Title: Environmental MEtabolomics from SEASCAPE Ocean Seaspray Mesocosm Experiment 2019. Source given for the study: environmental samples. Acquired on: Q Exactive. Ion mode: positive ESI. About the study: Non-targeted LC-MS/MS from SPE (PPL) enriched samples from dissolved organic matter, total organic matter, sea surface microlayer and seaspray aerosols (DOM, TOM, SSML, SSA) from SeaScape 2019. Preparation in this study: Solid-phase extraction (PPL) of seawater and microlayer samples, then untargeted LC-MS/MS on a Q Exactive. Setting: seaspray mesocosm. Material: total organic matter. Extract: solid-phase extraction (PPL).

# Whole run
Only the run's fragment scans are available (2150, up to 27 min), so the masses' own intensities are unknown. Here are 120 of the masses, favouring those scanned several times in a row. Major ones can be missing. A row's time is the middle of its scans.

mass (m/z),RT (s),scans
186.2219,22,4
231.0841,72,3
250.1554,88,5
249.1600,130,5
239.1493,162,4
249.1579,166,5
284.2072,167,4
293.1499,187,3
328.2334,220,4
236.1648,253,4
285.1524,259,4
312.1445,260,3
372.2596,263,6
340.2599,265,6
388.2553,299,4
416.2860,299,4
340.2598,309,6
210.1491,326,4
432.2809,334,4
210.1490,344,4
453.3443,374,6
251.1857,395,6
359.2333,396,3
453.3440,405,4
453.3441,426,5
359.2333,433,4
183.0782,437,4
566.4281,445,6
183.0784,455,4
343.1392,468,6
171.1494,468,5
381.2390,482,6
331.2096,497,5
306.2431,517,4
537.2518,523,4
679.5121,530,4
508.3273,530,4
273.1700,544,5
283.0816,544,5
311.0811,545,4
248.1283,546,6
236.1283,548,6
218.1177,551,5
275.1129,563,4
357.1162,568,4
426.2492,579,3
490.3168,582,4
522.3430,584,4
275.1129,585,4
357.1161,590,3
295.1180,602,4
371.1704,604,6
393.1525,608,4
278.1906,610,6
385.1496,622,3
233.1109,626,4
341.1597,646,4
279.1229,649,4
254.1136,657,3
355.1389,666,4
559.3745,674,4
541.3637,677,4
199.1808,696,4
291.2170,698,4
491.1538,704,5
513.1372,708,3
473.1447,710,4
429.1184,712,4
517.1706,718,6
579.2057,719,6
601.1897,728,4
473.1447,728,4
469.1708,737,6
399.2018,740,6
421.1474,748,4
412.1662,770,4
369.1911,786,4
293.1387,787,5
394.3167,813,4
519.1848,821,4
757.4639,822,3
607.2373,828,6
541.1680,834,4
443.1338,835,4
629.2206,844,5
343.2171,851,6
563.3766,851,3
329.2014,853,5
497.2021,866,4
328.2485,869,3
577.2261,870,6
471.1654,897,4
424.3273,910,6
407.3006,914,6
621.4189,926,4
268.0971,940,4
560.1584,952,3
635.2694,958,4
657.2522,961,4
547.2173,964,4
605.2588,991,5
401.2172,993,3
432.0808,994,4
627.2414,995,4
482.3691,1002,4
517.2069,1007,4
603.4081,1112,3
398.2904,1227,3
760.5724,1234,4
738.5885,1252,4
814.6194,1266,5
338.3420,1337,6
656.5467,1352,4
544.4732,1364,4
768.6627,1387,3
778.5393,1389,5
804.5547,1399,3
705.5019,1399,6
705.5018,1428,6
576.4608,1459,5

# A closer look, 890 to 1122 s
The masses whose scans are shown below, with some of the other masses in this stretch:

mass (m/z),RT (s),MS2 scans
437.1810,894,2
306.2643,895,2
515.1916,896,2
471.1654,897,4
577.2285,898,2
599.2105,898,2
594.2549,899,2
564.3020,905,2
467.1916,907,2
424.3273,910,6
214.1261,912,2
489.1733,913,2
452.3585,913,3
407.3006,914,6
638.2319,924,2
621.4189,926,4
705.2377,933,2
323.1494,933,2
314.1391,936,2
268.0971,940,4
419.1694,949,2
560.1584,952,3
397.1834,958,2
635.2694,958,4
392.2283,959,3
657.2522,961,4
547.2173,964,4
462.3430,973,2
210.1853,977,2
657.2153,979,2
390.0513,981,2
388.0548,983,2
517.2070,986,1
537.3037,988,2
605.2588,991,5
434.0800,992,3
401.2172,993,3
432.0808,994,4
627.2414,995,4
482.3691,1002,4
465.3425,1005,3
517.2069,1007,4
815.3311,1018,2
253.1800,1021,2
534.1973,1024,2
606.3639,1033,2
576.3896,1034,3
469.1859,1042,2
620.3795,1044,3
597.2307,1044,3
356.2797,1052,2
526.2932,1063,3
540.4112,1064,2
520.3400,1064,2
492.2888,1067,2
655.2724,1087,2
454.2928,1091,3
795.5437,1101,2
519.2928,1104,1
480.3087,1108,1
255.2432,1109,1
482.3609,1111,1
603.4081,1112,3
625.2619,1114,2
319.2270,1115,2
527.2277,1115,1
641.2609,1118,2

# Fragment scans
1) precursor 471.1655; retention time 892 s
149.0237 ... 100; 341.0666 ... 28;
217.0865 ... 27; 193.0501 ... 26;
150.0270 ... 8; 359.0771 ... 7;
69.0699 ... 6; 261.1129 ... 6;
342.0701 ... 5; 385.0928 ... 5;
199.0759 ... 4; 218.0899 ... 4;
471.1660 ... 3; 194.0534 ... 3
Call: Tentative composition C25H27O9+. May be an in-source fragment. Confidence 0.65.

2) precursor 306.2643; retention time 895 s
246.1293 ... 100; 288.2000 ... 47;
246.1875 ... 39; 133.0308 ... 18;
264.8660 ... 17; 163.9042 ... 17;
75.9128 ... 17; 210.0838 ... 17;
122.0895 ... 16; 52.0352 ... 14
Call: Tentative composition C16H36NO4+. A better scan would help confirm this.

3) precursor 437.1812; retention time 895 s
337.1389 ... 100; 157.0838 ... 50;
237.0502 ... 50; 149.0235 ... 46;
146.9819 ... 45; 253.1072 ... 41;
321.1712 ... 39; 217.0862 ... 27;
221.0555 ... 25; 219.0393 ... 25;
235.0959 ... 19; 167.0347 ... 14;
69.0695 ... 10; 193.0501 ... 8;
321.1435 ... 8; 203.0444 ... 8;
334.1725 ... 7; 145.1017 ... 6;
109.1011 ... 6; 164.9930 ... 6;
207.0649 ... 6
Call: Tentative composition C22H29O9+. A better scan would help confirm this.

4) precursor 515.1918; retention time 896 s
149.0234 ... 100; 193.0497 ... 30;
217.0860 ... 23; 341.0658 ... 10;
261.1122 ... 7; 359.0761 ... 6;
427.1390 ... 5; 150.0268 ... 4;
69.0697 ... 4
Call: Tentative composition C27H31O10+. Confidence 0.57.

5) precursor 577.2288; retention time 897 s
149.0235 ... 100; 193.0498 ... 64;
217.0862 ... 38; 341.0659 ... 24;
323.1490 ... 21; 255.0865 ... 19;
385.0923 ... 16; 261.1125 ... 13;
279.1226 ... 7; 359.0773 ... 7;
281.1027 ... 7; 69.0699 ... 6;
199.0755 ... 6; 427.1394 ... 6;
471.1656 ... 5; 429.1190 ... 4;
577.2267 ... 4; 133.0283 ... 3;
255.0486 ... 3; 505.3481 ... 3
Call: Ion C29H37O12+, likely [M+H]+ of C29H36O12; structure open. Confidence 0.74.

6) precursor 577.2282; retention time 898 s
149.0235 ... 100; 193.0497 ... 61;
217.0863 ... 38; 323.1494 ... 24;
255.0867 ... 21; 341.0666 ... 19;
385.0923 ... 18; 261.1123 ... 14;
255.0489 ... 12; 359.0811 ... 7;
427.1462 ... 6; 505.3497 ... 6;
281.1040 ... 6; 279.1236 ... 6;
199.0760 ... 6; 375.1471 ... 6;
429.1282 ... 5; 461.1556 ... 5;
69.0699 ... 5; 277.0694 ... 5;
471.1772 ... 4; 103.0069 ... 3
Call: Fragment formulas: 217.0863 C13H13O3+, 193.0497 C10H9O4+, 149.0235 C8H5O3+. Ion C29H37O12+, likely [M+H]+ of C29H36O12; structure open. Confidence 0.72.

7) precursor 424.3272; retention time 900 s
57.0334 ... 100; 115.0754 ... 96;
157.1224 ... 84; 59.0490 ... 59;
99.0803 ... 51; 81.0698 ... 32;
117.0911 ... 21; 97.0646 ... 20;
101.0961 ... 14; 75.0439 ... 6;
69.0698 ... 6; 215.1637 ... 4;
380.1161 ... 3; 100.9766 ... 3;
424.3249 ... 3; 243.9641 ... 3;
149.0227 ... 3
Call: Tentatively C=CCOCC(C)OCC(C)OCC(C)OCC(C)OCC(C)OCC(C)O (C21H42O7, [M+NH4]+). Confidence 0.62.
Chance of each structure for C21H42O7 [M+NH4]+:
C=CCOCC(C)OCC(C)OCC(C)OCC(C)OCC(C)OCC(C)O, p=62%
C=CCOC(C)COC(C)COC(C)COC(C)COC(C)COC(C)CO (in silico), p=3%
none of these, p=35%

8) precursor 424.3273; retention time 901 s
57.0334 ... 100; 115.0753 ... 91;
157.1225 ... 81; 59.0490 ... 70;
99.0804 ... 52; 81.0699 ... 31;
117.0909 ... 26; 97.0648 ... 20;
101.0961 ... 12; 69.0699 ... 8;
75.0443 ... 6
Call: Assigned product ions: 157.1225 C9H17O2+, 115.0753 C6H11O2+, 57.0334 C3H5O+. Tentatively C=CCOCC(C)OCC(C)OCC(C)OCC(C)OCC(C)OCC(C)O (C21H42O7, [M+NH4]+). Confidence 0.62.
Chance of each structure for C21H42O7 [M+NH4]+:
C=CCOCC(C)OCC(C)OCC(C)OCC(C)OCC(C)OCC(C)O, p=62%
C=CCOC(C)COC(C)COC(C)COC(C)COC(C)COC(C)CO (in silico), p=3%
none of these, p=35%

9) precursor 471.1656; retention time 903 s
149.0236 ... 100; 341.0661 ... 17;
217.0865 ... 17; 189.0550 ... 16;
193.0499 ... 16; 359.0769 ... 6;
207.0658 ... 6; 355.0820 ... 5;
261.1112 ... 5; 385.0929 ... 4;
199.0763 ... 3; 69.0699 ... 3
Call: No confident formula. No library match.

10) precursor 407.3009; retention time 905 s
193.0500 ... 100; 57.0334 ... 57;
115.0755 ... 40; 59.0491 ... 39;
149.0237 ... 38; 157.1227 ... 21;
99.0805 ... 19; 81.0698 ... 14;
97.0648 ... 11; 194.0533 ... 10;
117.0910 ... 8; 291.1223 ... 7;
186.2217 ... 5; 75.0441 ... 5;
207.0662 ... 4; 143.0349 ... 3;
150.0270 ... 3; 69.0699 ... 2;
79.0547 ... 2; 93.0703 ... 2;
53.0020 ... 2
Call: Elutes with scan 7, and the two masses fit one molecule, C21H42O7, as [M+NH4]+ there and [M+H]+ here. So this ion is probably C21H43O7+.
Chance of each structure:
C=CCOCC(C)OCC(C)OCC(C)OCC(C)OCC(C)OCC(C)O as [M+H]+, p=49%
PPG (7), CC(O)COC(C)COC(C)COC(C)COC(C)COC(C)COC(C)CO as [M+H-H2O]+, p=4%
none of these, p=47%

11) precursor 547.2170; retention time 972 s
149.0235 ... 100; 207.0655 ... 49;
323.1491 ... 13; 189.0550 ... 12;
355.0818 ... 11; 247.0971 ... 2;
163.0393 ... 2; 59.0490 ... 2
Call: Assigned product ions: 323.1491 C17H23O6+, 207.0655 C11H11O4+, 189.0550 C11H9O3+, 149.0235 C8H5O3+. Tentative composition C28H35O11+. Confidence 0.58.

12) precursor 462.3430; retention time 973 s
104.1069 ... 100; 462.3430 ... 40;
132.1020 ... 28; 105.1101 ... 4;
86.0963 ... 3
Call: Tentatively LDGCC 14:0, CCCCCCCCCCCCCC(=O)OCC(O)COC(OCC[N+](C)(C)C)C(=O)[O-] or a related isomer (C24H47NO7, [M+H]+). Confidence 0.63.

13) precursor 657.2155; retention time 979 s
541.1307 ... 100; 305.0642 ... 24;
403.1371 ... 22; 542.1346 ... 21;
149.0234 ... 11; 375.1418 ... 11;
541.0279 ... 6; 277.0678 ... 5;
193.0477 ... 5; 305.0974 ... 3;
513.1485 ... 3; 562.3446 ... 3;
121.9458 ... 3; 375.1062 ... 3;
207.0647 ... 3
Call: Ion C31H38NaO14+, likely [M+Na]+ of C31H38O14; structure open. Confidence 0.80.

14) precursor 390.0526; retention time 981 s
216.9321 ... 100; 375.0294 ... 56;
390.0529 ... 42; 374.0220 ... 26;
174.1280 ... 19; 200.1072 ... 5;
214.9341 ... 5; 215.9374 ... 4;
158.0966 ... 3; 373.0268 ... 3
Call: Tentative formulas, best first: C14H17ClN3O6S+, score 0.69. If right, neutral C14H16ClN3O6S, [M+H]+. Under C14H17ClN3O6S+: assigned ions: 374.0220 C13H13ClN3O6S+, 216.9321 C2H2ClN2O6S+, 200.1072 C13H14NO+, 174.1280 C12H16N+. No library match.

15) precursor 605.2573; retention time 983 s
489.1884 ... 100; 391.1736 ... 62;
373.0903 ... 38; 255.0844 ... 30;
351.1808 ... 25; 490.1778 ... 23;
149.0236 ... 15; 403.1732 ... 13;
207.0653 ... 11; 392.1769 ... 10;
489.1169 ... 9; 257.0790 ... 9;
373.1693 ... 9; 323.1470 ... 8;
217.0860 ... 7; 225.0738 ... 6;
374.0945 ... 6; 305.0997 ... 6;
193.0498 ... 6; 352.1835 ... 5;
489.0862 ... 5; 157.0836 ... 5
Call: Tentative composition C29H42NaO12+. Confidence 0.64.

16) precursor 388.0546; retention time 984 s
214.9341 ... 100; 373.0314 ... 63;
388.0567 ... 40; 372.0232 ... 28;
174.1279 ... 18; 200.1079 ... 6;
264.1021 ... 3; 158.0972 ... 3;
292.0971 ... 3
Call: Small ions: 174.1279 C12H16N+. Tentative formulas, best first: C19H19BrNO3+, score 0.17. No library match.

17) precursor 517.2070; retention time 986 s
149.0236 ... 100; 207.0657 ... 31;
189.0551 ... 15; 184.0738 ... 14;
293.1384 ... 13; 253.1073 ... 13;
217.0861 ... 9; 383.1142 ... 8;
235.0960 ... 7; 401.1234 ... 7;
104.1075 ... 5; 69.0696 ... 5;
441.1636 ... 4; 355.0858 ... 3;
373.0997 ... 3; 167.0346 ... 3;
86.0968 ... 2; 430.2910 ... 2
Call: Ion C27H33O10+, likely [M+H]+ of C27H32O10; structure open. Confidence 0.71.

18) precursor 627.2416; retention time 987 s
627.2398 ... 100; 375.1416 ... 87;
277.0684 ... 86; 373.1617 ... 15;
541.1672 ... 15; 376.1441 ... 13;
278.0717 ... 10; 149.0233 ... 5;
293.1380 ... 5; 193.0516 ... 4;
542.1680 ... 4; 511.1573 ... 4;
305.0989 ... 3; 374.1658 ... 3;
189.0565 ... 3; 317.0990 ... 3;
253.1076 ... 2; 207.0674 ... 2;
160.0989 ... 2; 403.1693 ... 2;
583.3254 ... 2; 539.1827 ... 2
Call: Ion C31H40NaO12+, likely [M+Na]+ of C31H40O12; structure open. Confidence 0.89.

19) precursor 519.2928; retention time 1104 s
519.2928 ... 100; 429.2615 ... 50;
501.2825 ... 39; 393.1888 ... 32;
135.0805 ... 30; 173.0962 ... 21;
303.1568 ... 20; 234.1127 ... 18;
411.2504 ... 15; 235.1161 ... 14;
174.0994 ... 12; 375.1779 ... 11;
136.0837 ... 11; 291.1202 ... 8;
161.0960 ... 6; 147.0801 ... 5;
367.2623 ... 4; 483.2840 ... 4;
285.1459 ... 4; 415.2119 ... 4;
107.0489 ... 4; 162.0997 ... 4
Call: Fragments: 501.2825 C27H42NaO7+, 429.2615 C24H38NaO5+, 393.1888 C19H30NaO7+, 303.1568 C16H24NaO4+, 173.0962 C12H13O+, 135.0805 C9H11O+. Ion C27H44NaO8+, likely [M+Na]+ of C27H44O8; structure open. Confidence 0.94.

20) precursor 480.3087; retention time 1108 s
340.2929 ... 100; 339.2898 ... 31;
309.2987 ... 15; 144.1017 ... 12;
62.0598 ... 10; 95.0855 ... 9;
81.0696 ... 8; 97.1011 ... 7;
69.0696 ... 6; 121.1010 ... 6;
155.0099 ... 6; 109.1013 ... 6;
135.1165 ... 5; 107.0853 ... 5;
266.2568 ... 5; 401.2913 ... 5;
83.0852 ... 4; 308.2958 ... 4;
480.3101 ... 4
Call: Assigned product ions: 339.2898 C21H39O3+, 144.1017 C7H14NO2+, 62.0598 C2H8NO+. Lipid: LPE 18:1 (C23H46NO7P, [M+H]+). Double-bond position and branching are not determined.

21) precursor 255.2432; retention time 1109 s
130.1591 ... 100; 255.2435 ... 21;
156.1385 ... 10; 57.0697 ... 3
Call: Ion C15H31N2O+, likely [M+H]+ of C15H30N2O; structure open. Confidence 0.99. Likely class: Organic carbonic acids and derivatives.
Chance of each structure for C15H30N2O [M+H]+:
1,1-dibutyl-3-cyclohexylurea, CCCCN(CCCC)C(=O)NC1CCCCC1, p=32%
3-cyclohexyl-1,1-bis(2-methylpropyl)urea, CC(C)CN(CC(C)C)C(=O)NC1CCCCC1, p=17%
none of these, p=51%

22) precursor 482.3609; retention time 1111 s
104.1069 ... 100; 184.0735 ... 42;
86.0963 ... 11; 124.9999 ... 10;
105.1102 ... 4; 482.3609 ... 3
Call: Diagnostic: 184.0735 phosphocholine head group, 104.1069 choline. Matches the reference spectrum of LPC O-16:0: C24H52NO6P, ion [M+H]+.

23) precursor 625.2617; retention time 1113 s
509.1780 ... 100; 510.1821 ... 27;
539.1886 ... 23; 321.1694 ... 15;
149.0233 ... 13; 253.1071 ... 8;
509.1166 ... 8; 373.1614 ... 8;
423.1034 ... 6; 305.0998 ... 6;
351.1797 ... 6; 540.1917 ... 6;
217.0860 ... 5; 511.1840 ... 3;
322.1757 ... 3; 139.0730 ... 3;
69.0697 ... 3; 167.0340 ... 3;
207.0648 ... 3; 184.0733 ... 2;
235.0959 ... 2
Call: Fragments: 539.1886 C27H32NaO10+, 509.1780 C26H30NaO9+, 321.1694 C18H25O5+, 149.0233 C8H5O3+. Ion C32H42NaO11+, likely [M+Na]+ of C32H42O11; structure open. Confidence 0.86.

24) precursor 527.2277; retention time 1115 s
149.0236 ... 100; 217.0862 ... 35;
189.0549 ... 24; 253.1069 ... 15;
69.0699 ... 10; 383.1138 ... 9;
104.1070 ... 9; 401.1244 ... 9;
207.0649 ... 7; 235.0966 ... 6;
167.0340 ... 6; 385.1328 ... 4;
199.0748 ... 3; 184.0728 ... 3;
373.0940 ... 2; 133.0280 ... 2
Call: Fragment formulas: 383.1138 C21H19O7+, 253.1069 C13H17O5+, 217.0862 C13H13O3+, 189.0549 C11H9O3+, 149.0236 C8H5O3+, 69.0699 C5H9+. Tentative composition C29H35O9+. Confidence 0.64.

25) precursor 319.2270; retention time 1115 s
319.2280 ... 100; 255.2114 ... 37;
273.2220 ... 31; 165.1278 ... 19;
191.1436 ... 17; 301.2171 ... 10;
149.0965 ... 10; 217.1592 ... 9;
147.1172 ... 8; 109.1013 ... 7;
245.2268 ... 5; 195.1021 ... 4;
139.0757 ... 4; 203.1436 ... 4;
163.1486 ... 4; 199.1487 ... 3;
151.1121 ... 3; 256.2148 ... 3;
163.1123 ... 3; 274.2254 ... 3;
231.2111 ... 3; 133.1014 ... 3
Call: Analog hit: 7-hydroxy-1,4a-dimethyl-9-oxo-7-propan-2-yl-2,3,4,4b,5,6,10,10a-octahydrophenanthrene-1-carboxylic acid | CC(C)C1(O)C=C2C(=O)CC3C(C)(C(=O)O)CCCC3(C)C2CC1 | [M+H-H2O]+ | delta +2.0157 | +H2. Ion formula C20H31O3+. Probably two more hydrogens (a reduced form); the site is not known. Treat the relationship as a lead only.

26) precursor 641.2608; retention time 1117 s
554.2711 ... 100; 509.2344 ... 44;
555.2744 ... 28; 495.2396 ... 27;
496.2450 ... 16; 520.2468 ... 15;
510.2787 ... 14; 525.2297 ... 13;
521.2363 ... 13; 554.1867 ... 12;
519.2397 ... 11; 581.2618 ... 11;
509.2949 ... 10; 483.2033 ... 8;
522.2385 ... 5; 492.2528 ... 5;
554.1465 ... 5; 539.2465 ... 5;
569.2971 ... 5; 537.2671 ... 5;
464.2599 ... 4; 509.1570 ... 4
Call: Tentative composition C35H37N4O8+. A better scan would help confirm this.

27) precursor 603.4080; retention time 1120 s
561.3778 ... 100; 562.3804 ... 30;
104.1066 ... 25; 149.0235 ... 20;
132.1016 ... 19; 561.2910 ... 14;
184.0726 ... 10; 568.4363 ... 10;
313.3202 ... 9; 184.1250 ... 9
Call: Composition C30H60NaO10+; not identified further. This ion alone may not settle the call.

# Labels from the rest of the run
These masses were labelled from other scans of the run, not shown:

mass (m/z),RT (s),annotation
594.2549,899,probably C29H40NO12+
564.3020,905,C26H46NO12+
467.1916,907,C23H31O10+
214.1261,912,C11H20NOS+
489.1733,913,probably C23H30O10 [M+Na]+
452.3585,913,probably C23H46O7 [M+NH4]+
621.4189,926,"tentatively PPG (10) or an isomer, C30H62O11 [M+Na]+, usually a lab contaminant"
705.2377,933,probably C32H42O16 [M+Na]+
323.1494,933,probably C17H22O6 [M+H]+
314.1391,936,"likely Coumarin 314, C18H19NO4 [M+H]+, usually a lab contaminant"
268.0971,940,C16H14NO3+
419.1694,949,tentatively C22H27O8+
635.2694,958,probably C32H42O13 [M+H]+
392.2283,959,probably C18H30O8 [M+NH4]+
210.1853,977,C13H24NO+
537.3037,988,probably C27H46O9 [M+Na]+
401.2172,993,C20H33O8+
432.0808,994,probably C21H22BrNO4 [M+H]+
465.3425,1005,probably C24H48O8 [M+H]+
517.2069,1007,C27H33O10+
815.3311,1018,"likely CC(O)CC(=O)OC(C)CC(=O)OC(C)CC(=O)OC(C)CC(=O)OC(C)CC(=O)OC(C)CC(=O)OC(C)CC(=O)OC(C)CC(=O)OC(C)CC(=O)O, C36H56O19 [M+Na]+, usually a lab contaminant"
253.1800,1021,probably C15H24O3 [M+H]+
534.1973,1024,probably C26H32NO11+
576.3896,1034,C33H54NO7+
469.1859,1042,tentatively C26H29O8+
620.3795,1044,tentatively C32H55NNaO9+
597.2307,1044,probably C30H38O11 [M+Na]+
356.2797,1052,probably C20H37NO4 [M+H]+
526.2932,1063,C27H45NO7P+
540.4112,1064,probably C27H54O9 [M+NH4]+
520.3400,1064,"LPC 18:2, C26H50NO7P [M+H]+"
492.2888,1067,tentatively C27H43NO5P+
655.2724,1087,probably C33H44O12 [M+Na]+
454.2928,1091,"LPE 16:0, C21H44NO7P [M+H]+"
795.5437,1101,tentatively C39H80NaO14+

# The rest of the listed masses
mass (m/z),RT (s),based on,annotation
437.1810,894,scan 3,tentatively C22H29O9+
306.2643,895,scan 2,tentatively C16H36NO4+
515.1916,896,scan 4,tentatively C27H31O10+
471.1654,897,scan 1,tentatively C25H27O9+
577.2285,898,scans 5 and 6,probably C29H36O12 [M+H]+
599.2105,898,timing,probably [M+Na]+ of the molecule that gives 577.2285 (C29H36O12)
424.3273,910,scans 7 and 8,"tentatively C=CCOCC(C)OCC(C)OCC(C)OCC(C)OCC(C)OCC(C)O, C21H42O7 [M+NH4]+, usually a lab contaminant"
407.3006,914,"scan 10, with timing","probably [M+H]+ of the molecule that gives 424.3273 (tentatively C=CCOCC(C)OCC(C)OCC(C)OCC(C)OCC(C)OCC(C)O), usually a lab contaminant"
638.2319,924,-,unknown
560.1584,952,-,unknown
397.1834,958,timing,probably [M+Na]+ of the molecule that gives 392.2283 (C18H30O8)
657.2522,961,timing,probably [M+Na]+ of the molecule that gives 635.2694 (C32H42O13)
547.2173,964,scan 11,tentatively C28H35O11+
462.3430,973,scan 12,"tentatively LDGCC 14:0 or an isomer, C24H47NO7 [M+H]+"
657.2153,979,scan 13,probably C31H38O14 [M+Na]+
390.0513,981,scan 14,unknown
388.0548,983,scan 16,unknown
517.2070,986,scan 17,probably C27H32O10 [M+H]+
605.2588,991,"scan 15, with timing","tentatively C29H42NaO12+, though it may just be [M+H]+ of the molecule that gives 627.2414 (C31H40O12)"
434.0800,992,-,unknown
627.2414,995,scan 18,probably C31H40O12 [M+Na]+
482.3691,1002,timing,probably [M+NH4]+ of the molecule that gives 465.3425 (C24H48O8)
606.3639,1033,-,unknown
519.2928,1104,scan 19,probably C27H44O8 [M+Na]+
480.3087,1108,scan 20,"LPE 18:1, C23H46NO7P [M+H]+"
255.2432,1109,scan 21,probably C15H30N2O [M+H]+
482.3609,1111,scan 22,"putatively LPC O-16:0, C24H52NO6P [M+H]+"
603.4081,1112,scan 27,probably C30H60NaO10+
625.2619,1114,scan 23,probably C32H42O11 [M+Na]+
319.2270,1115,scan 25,C20H31O3+
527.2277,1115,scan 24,tentatively C29H35O9+
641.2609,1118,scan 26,tentatively C35H37N4O8+

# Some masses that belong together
- At 898 s, 2 masses probably come from one molecule, C29H36O12: 577.2285 [M+H]+ and 599.2105 [M+Na]+.
- At 910 s, 2 masses probably come from one molecule, tentatively C=CCOCC(C)OCC(C)OCC(C)OCC(C)OCC(C)OCC(C)O (C21H42O7), usually a lab contaminant: 424.3273 [M+NH4]+ and 407.3006 [M+H]+.
- At 958 s, 2 masses probably come from one molecule, C32H42O13: 635.2694 [M+H]+ and 657.2522 [M+Na]+.
- At 959 s, 2 masses probably come from one molecule, C18H30O8: 392.2283 [M+NH4]+ and 397.1834 [M+Na]+.
- At 1005 s, 2 masses probably come from one molecule, C24H48O8: 465.3425 [M+H]+ and 482.3691 [M+NH4]+.